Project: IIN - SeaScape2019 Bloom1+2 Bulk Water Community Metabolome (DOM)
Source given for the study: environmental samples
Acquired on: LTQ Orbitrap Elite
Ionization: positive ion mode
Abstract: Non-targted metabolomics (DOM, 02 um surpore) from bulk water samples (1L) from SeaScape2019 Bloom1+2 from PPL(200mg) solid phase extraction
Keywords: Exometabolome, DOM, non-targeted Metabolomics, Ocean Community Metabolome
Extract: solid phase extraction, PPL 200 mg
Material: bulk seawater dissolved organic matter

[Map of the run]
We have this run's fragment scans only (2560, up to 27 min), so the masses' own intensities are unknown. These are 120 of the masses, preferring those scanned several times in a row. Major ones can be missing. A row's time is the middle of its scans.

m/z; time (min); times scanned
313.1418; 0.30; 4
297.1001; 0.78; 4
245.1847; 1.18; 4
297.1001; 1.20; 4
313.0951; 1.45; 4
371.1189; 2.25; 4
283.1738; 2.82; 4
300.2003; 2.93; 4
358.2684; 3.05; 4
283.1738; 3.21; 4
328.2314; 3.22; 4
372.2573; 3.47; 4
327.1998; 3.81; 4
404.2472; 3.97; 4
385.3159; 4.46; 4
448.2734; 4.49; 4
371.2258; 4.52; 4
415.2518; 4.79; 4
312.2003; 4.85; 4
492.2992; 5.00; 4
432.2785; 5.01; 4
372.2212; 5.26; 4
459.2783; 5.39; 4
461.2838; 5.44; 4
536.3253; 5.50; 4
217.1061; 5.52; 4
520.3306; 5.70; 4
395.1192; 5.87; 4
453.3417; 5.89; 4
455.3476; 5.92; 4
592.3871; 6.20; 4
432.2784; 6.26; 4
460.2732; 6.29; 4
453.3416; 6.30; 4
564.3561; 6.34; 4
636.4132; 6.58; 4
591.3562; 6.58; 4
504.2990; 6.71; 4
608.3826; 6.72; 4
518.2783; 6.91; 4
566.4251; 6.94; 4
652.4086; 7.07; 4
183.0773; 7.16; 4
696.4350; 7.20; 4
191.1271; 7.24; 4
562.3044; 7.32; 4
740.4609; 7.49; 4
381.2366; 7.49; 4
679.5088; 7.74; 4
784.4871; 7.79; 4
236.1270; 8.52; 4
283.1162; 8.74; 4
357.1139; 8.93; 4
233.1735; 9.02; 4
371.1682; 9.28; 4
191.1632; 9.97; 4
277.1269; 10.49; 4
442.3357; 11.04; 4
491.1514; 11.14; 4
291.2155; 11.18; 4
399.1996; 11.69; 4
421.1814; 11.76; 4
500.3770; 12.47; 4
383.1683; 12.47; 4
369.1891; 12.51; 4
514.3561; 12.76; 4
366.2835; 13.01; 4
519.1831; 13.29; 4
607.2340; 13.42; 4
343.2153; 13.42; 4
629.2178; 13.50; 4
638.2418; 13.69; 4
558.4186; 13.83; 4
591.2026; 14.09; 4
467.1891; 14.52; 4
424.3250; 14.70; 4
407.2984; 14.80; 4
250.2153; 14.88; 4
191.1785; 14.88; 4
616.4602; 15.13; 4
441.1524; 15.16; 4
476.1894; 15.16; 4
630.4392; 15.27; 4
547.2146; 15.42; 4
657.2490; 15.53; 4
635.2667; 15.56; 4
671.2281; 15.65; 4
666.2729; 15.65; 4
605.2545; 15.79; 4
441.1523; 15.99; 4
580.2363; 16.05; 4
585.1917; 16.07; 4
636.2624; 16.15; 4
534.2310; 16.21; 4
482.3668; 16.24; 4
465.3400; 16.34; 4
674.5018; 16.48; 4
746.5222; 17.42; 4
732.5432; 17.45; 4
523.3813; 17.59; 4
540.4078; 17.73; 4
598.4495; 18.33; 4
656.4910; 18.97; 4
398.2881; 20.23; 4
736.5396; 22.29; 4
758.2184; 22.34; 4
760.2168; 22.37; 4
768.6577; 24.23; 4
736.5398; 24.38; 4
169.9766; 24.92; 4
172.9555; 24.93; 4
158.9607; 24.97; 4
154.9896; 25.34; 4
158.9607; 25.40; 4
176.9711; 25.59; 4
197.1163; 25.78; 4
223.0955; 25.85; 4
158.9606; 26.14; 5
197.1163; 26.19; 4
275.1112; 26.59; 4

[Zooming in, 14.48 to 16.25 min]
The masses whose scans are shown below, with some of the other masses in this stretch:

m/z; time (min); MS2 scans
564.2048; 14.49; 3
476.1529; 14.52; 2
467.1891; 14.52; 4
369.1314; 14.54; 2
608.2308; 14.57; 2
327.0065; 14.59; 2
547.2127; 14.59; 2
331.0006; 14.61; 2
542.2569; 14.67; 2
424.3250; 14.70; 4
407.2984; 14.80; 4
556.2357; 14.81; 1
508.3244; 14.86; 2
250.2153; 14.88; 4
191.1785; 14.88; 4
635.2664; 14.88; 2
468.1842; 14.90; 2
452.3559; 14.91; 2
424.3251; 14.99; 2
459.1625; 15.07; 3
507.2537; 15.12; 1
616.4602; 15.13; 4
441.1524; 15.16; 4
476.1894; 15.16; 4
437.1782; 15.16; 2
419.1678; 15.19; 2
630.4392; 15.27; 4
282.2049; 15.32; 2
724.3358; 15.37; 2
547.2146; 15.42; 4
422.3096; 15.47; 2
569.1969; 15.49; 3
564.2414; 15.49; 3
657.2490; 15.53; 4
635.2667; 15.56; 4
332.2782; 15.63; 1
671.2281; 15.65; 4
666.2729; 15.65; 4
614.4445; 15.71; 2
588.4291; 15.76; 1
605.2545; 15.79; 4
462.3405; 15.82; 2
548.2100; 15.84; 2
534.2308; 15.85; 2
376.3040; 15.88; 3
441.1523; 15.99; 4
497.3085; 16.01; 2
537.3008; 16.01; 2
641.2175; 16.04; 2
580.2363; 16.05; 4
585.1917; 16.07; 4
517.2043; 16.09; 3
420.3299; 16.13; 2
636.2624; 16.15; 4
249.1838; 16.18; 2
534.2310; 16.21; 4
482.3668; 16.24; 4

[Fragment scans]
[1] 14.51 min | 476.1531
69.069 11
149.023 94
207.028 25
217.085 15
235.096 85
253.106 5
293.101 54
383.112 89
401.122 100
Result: Ion C23H26NO10+, likely [M+NH4]+ of C23H22O10; structure open. Confidence 0.82.
Peak formulas, by exact mass: 69.069 C5H9+; 149.023 C8H5O3+; 207.028 C10H7O5+; 217.085 C13H13O3+; 235.096 C13H15O4+; 253.106 C13H17O5+; 293.101 C15H17O6+ loss of C8H9NO4; 383.112 C21H19O7+ loss of C2H7NO3; 401.122 C21H21O8+ loss of C2H5NO2

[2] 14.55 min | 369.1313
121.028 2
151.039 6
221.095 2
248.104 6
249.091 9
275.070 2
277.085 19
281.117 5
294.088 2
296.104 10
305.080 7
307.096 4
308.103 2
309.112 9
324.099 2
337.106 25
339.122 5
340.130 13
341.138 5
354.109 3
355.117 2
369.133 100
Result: Ion C21H21O6+, likely [M+H]+ of C21H20O6; structure open. Confidence 0.97.
Peak formulas, by exact mass: 121.028 C7H5O2+; 151.039 C8H7O3+; 221.095 C16H13O+ loss of C5H8O5; 248.104 C14H16O4+•; 249.091 C17H13O2+ loss of C4H8O4; 275.070 C18H11O3+; 277.085 C18H13O3+ loss of C3H8O3; 281.117 C18H17O3+ loss of C3H4O3; 296.104 C18H16O4+•; 305.080 C19H13O4+; 307.096 C19H15O4+ loss of C2H6O2; 309.112 C19H17O4+ loss of C2H4O2; 337.106 C20H17O5+ loss of CH4O; 339.122 C20H19O5+ loss of CH2O; 340.130 C20H20O5+•; 341.138 C20H21O5+ loss of CO; 354.109 C20H18O6+•; 355.117 C20H19O6+ loss of CH2; 369.133 C21H21O6+ precursor

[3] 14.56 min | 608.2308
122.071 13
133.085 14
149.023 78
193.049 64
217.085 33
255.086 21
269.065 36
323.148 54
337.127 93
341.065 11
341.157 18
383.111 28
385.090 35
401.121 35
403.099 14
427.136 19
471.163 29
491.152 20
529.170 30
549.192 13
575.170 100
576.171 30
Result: Ion C29H38NO13+, likely [M+NH4]+ of C29H34O13; structure open. Confidence 0.90.
Peak formulas, by exact mass: 133.085 C6H13O3+; 149.023 C8H5O3+; 193.049 C10H9O4+; 217.085 C13H13O3+; 255.086 C12H15O6+; 269.065 C12H13O7+; 323.148 C17H23O6+; 337.127 C17H21O7+; 341.065 C18H13O7+; 383.111 C21H19O7+; 385.090 C20H17O8+; 401.121 C21H21O8+; 471.163 C25H27O9+ loss of C4H11NO4; 491.152 C24H27O11+ loss of C5H11NO2; 529.170 C27H29O11+

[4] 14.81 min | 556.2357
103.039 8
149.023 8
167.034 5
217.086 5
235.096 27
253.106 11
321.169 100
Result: Tentative composition C26H38NO12+. Confidence 0.65.
Peak formulas, by exact mass: 103.039 C4H7O3+; 149.023 C8H5O3+; 167.034 C8H7O4+; 217.086 C13H13O3+; 235.096 C13H15O4+; 253.106 C13H17O5+; 321.169 C18H25O5+

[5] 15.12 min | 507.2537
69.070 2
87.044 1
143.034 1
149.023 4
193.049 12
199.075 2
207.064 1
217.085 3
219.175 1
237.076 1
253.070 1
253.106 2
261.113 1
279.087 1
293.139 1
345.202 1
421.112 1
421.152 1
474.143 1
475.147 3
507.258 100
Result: Fragments with one fitting formula: 143.034 C6H7O4+, 69.070 C5H9+. No formula scored well. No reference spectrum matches.

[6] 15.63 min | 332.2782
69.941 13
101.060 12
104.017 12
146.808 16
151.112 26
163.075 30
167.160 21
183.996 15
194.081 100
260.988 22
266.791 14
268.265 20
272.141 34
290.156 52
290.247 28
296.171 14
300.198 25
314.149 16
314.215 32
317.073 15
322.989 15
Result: Fragments with one fitting formula: 101.060 C5H9O2+. No formula scored well. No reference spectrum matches.

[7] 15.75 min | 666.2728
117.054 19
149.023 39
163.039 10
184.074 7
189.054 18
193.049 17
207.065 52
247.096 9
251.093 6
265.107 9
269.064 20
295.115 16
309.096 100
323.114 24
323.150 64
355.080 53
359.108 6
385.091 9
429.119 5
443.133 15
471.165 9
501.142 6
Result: Ion formula C32H44NO14+; adduct and structure open. Confidence 0.94.
Peak formulas, by exact mass: 117.054 C5H9O3+; 149.023 C8H5O3+; 163.039 C9H7O3+; 189.054 C11H9O3+; 193.049 C10H9O4+; 207.065 C11H11O4+; 247.096 C14H15O4+; 265.107 C14H17O5+; 269.064 C12H13O7+; 309.096 C15H17O7+; 323.114 C19H17NO4+•; 323.150 C20H21NO3+•; 355.080 C19H15O7+; 385.091 C20H17O8+; 443.133 C23H23O9+; 471.165 C25H27O9+ loss of C7H17NO5

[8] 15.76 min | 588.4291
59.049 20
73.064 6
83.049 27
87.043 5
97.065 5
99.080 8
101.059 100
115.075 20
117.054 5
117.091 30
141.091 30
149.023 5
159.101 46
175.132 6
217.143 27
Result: Tentative composition C28H62NO11+. Confidence 0.51.
Peak formulas, by exact mass: 59.049 C3H7O+; 73.064 C4H9O+; 83.049 C5H7O+; 87.043 C4H7O2+; 97.065 C6H9O+; 99.080 C6H11O+; 101.059 C5H9O2+; 115.075 C6H11O2+; 117.054 C5H9O3+; 117.091 C6H13O2+; 141.091 C8H13O2+; 149.023 C8H5O3+; 159.101 C8H15O3+; 175.132 C9H19O3+; 217.143 C11H21O4+

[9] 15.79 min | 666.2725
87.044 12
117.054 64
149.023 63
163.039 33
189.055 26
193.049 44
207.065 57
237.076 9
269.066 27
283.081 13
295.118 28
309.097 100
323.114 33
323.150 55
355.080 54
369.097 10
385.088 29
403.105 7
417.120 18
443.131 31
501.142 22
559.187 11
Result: Ion formula C32H44NO14+; adduct and structure open. Confidence 0.94.
Peak formulas, by exact mass: 87.044 C4H7O2+; 117.054 C5H9O3+; 149.023 C8H5O3+; 163.039 C9H7O3+; 189.055 C11H9O3+; 193.049 C10H9O4+; 207.065 C11H11O4+; 237.076 C12H13O5+; 269.066 C12H13O7+; 283.081 C13H15O7+; 309.097 C15H17O7+; 323.114 C19H17NO4+•; 323.150 C20H21NO3+•; 355.080 C19H15O7+; 369.097 C20H17O7+; 559.187 C24H33NO14+•

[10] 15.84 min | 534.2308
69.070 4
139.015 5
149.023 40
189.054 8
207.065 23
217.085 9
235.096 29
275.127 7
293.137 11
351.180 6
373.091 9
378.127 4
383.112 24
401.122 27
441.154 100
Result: Ion C27H36NO10+, likely [M+NH4]+ of C27H32O10; structure open. Confidence 0.99.
Peak formulas, by exact mass: 69.070 C5H9+; 149.023 C8H5O3+; 189.054 C11H9O3+; 207.065 C11H11O4+; 217.085 C13H13O3+; 235.096 C13H15O4+; 275.127 C16H19O4+; 293.137 C16H21O5+; 351.180 C19H27O6+ loss of C8H9NO4; 373.091 C19H17O8+ loss of C8H19NO2; 401.122 C21H21O8+ loss of C6H15NO2; 441.154 C24H25O8+

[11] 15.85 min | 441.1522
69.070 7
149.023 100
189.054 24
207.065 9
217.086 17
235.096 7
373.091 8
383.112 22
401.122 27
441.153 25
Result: Ion formula C24H25O8+; adduct and structure open. Confidence 0.94. Class: Benzene and substituted derivatives.
Peak formulas, by exact mass: 69.070 C5H9+; 149.023 C8H5O3+; 189.054 C11H9O3+; 207.065 C11H11O4+; 217.086 C13H13O3+; 235.096 C13H15O4+; 373.091 C19H17O8+ loss of C5H8; 383.112 C21H19O7+ loss of C3H6O; 401.122 C21H21O8+ loss of C3H4; 441.153 C24H25O8+ precursor

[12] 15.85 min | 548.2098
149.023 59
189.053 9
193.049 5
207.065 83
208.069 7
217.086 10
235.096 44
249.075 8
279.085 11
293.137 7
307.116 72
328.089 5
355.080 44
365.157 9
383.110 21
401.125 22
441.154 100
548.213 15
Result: Ion formula C27H34NO11+; adduct and structure open. Confidence 0.98.
Peak formulas, by exact mass: 149.023 C8H5O3+; 193.049 C10H9O4+; 207.065 C11H11O4+; 217.086 C13H13O3+; 235.096 C13H15O4+; 249.075 C13H13O5+; 279.085 C14H15O6+; 293.137 C16H21O5+; 307.116 C16H19O6+; 355.080 C19H15O7+ loss of C8H19NO4; 365.157 C19H25O7+ loss of C8H9NO4; 401.125 C24H19NO5+•; 441.154 C24H25O8+ loss of C3H9NO3; 548.213 C27H34NO11+ precursor

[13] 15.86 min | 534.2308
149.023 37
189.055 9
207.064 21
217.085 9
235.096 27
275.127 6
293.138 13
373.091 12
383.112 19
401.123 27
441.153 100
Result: Ion C27H36NO10+, likely [M+NH4]+ of C27H32O10; structure open. Confidence 0.99.
Peak formulas, by exact mass: 149.023 C8H5O3+; 189.055 C11H9O3+; 207.064 C11H11O4+; 217.085 C13H13O3+; 235.096 C13H15O4+; 275.127 C16H19O4+; 293.138 C16H21O5+; 373.091 C19H17O8+ loss of C8H19NO2; 401.123 C21H21O8+ loss of C6H15NO2; 441.153 C24H25O8+

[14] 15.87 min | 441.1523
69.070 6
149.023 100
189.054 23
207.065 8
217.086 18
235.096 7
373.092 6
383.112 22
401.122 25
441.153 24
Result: Ion formula C24H25O8+; adduct and structure open. Confidence 0.94. Class: Benzene and substituted derivatives.
Peak formulas, by exact mass: 69.070 C5H9+; 149.023 C8H5O3+; 189.054 C11H9O3+; 207.065 C11H11O4+; 217.086 C13H13O3+; 235.096 C13H15O4+; 373.092 C19H17O8+ loss of C5H8; 383.112 C21H19O7+ loss of C3H6O; 401.122 C21H21O8+ loss of C3H4; 441.153 C24H25O8+ precursor

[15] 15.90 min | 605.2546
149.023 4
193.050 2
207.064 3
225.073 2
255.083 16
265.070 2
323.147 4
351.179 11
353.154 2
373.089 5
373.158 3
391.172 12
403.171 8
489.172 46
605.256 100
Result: Ion C29H42NaO12+, likely [M+Na]+ of C29H42O12; structure open. Confidence 0.93.
Peak formulas, by exact mass: 149.023 C8H5O3+; 193.050 C10H9O4+; 207.064 C11H11O4+; 225.073 C9H14NaO5+; 255.083 C10H16NaO6+; 265.070 C13H13O6+; 323.147 C15H24NaO6+; 351.179 C19H27O6+; 373.089 C17H18NaO8+; 391.172 C19H28NaO7+; 403.171 C20H28NaO7+; 489.172 C23H30NaO10+ loss of C6H12O2; 605.256 C29H42NaO12+ precursor

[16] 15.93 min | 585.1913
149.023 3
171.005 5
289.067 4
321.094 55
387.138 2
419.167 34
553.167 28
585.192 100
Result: Ion C28H34NaO12+, likely [M+Na]+ of C28H34O12; structure open. Confidence 0.95.
Peak formulas, by exact mass: 149.023 C8H5O3+; 289.067 C13H14NaO6+; 321.094 C14H18NaO7+; 419.167 C20H28NaO8+ loss of C8H6O4; 553.167 C27H30NaO11+ loss of CH4O; 585.192 C28H34NaO12+ precursor

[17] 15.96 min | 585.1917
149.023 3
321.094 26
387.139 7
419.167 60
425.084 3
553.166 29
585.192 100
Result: Ion C28H34NaO12+, likely [M+Na]+ of C28H34O12; structure open. Confidence 0.94.
Peak formulas, by exact mass: 149.023 C8H5O3+; 321.094 C14H18NaO7+; 387.139 C19H24NaO7+ loss of C9H10O5; 419.167 C20H28NaO8+ loss of C8H6O4; 425.084 C20H18NaO9+ loss of C8H16O3; 553.166 C27H30NaO11+ loss of CH4O; 585.192 C28H34NaO12+ precursor

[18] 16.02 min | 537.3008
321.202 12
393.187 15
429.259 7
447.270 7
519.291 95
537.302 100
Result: Ion C27H46NaO9+, likely [M+Na]+ of C27H46O9; structure open. Confidence 0.98.
Peak formulas, by exact mass: 321.202 C17H30NaO4+; 393.187 C19H30NaO7+ loss of C8H16O2; 429.259 C24H38NaO5+ loss of C3H8O4; 447.270 C24H40NaO6+ loss of C3H6O3; 519.291 C27H44NaO8+ loss of H2O; 537.302 C27H46NaO9+ precursor

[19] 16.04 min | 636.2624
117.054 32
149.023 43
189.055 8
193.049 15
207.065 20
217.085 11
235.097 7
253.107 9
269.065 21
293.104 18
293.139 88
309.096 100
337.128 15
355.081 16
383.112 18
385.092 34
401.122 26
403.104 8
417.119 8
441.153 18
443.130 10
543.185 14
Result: Ion C31H42NO13+, likely [M+NH4]+ of C31H38O13; structure open. Confidence 0.94.
Peak formulas, by exact mass: 117.054 C5H9O3+; 149.023 C8H5O3+; 193.049 C10H9O4+; 207.065 C11H11O4+; 217.085 C13H13O3+; 253.107 C13H17O5+; 269.065 C12H13O7+; 293.104 C18H15NO3+•; 309.096 C15H17O7+; 337.128 C17H21O7+; 355.081 C19H15O7+; 383.112 C21H19O7+; 385.092 C20H17O8+; 401.122 C21H21O8+; 441.153 C24H25O8+ loss of C7H17NO5; 543.185 C28H31O11+

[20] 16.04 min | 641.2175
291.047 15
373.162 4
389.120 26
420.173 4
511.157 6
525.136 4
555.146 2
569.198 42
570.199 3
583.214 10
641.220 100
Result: Ion C31H38NaO13+, likely [M+Na]+ of C31H38O13; structure open. Confidence 0.96.
Peak formulas, by exact mass: 291.047 C12H12NaO7+; 373.162 C19H26NaO6+; 389.120 C18H22NaO8+; 525.136 C25H26NaO11+ loss of C6H12O2; 583.214 C29H36NaO11+ loss of C2H2O2; 641.220 C31H38NaO13+ precursor

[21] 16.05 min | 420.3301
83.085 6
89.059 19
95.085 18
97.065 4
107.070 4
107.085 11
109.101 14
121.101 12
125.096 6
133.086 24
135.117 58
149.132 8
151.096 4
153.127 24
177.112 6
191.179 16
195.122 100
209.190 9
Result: Ion C22H46NO6+, likely [M+NH4]+ of C22H42O6; structure open. Confidence 0.91.
Peak formulas, by exact mass: 83.085 C6H11+; 95.085 C7H11+; 97.065 C6H9O+; 107.070 C4H11O3+; 107.085 C8H11+; 109.101 C8H13+; 121.101 C9H13+; 125.096 C8H13O+; 135.117 C10H15+; 149.132 C11H17+; 151.096 C6H15O4+; 153.127 C10H17O+; 191.179 C14H23+; 195.122 C8H19O5+; 209.190 C14H25O+

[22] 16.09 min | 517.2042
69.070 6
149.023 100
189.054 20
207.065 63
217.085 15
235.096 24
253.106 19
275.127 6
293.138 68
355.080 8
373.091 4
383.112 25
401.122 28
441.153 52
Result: Ion formula C27H33O10+; adduct and structure open. Confidence 0.92.
Peak formulas, by exact mass: 69.070 C5H9+; 149.023 C8H5O3+; 189.054 C11H9O3+; 207.065 C11H11O4+; 217.085 C13H13O3+; 235.096 C13H15O4+; 253.106 C13H17O5+; 275.127 C16H19O4+; 293.138 C16H21O5+; 355.080 C19H15O7+ loss of C8H18O3; 373.091 C19H17O8+ loss of C8H16O2; 383.112 C21H19O7+ loss of C6H14O3; 401.122 C21H21O8+ loss of C6H12O2; 441.153 C24H25O8+ loss of C3H8O2

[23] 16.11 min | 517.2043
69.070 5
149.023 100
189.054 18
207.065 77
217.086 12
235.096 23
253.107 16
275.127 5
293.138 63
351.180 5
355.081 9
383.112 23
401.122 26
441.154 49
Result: Ion formula C27H33O10+; adduct and structure open. Confidence 0.92.
Peak formulas, by exact mass: 69.070 C5H9+; 149.023 C8H5O3+; 189.054 C11H9O3+; 207.065 C11H11O4+; 217.086 C13H13O3+; 235.096 C13H15O4+; 253.107 C13H17O5+; 275.127 C16H19O4+; 293.138 C16H21O5+; 351.180 C19H27O6+ loss of C8H6O4; 355.081 C19H15O7+ loss of C8H18O3; 383.112 C21H19O7+ loss of C6H14O3; 401.122 C21H21O8+ loss of C6H12O2; 441.154 C24H25O8+ loss of C3H8O2

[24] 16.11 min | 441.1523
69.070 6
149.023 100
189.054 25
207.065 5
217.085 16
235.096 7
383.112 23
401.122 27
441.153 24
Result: Ion formula C24H25O8+; adduct and structure open. Confidence 0.94. Class: Benzene and substituted derivatives.
Peak formulas, by exact mass: 69.070 C5H9+; 149.023 C8H5O3+; 189.054 C11H9O3+; 207.065 C11H11O4+; 217.085 C13H13O3+; 235.096 C13H15O4+; 383.112 C21H19O7+ loss of C3H6O; 401.122 C21H21O8+ loss of C3H4; 441.153 C24H25O8+ precursor

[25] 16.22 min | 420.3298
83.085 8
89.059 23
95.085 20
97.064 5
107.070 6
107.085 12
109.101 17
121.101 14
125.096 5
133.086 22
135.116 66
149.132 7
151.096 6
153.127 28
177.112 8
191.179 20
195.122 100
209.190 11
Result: Ion C22H46NO6+, likely [M+NH4]+ of C22H42O6; structure open. Confidence 0.91.
Peak formulas, by exact mass: 83.085 C6H11+; 95.085 C7H11+; 97.064 C6H9O+; 107.070 C4H11O3+; 107.085 C8H11+; 109.101 C8H13+; 121.101 C9H13+; 125.096 C8H13O+; 135.116 C10H15+; 149.132 C11H17+; 151.096 C6H15O4+; 153.127 C10H17O+; 191.179 C14H23+; 195.122 C8H19O5+; 209.190 C14H25O+

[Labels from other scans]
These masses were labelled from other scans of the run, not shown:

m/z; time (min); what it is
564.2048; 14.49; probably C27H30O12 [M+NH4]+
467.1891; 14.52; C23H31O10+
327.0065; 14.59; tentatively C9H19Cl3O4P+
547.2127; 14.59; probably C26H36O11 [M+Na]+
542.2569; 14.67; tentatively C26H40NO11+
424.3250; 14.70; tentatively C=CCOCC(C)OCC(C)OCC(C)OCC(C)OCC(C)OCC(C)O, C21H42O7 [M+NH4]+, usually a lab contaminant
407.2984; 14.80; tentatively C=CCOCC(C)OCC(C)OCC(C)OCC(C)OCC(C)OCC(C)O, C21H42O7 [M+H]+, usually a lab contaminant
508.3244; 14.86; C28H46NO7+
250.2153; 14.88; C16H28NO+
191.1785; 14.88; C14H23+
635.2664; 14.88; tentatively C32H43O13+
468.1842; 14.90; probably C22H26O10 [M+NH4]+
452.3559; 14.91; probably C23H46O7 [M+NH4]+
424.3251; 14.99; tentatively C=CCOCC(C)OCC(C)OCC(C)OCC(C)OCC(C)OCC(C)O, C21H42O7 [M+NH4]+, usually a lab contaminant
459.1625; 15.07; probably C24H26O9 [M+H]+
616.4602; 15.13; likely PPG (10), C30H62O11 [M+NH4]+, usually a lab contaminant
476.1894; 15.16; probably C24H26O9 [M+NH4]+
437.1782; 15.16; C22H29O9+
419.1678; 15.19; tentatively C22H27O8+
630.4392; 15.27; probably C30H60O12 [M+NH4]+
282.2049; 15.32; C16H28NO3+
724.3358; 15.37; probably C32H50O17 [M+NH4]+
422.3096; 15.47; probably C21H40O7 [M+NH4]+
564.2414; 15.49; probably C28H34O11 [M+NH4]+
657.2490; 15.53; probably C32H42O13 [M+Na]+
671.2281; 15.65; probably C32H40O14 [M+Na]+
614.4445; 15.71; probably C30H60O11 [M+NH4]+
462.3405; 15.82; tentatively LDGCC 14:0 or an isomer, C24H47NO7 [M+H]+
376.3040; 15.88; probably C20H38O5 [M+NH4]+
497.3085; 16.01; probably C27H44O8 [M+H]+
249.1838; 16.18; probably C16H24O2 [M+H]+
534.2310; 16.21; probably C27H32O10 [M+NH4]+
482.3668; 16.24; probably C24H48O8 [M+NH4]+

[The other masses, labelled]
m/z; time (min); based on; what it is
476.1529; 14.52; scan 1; probably C23H22O10 [M+NH4]+
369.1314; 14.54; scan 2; probably C21H20O6 [M+H]+
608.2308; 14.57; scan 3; probably C29H34O13 [M+NH4]+
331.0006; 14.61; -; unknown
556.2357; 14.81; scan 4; tentatively C26H38NO12+
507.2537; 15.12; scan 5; unknown
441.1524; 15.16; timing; probably [M+H-H2O]+ of the molecule that gives 476.1894 (C24H26O9)
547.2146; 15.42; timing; probably [M+H]+ of the molecule that gives 564.2414 (C28H34O11)
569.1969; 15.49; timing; probably [M+Na]+ of the molecule that gives 564.2414 (C28H34O11)
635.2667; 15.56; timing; probably [M+H]+ of the molecule that gives 657.2490 (C32H42O13)
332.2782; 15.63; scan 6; unknown
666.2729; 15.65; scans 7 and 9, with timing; probably [M+NH4]+ of the molecule that gives 671.2281 (C32H40O14)
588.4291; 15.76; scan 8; tentatively C28H62NO11+
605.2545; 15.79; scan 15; probably C29H42O12 [M+Na]+
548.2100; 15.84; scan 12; C27H34NO11+
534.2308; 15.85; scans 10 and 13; probably C27H32O10 [M+NH4]+
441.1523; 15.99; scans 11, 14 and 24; C24H25O8+
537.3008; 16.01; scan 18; probably C27H46O9 [M+Na]+
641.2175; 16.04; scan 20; probably C31H38O13 [M+Na]+
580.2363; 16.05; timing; probably [M+NH4]+ of the molecule that gives 585.1917 (C28H34O12)
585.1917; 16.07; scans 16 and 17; probably C28H34O12 [M+Na]+
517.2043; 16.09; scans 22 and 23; C27H33O10+
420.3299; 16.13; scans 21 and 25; probably C22H42O6 [M+NH4]+
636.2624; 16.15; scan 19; probably C31H38O13 [M+NH4]+

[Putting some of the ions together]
- At 15.16 min, 2 masses probably come from one molecule, C24H26O9: 476.1894 [M+NH4]+ and 441.1524 [M+H-H2O]+.
- At 15.49 min, 3 masses probably come from one molecule, C28H34O11: 564.2414 [M+NH4]+, 547.2146 [M+H]+ and 569.1969 [M+Na]+.
- At 15.53 min, 2 masses probably come from one molecule, C32H42O13: 657.2490 [M+Na]+ and 635.2667 [M+H]+.
- At 15.65 min, 2 masses probably come from one molecule, C32H40O14: 671.2281 [M+Na]+ and 666.2729 [M+NH4]+.
- At 16.07 min, 2 masses probably come from one molecule, C28H34O12: 585.1917 [M+Na]+ and 580.2363 [M+NH4]+.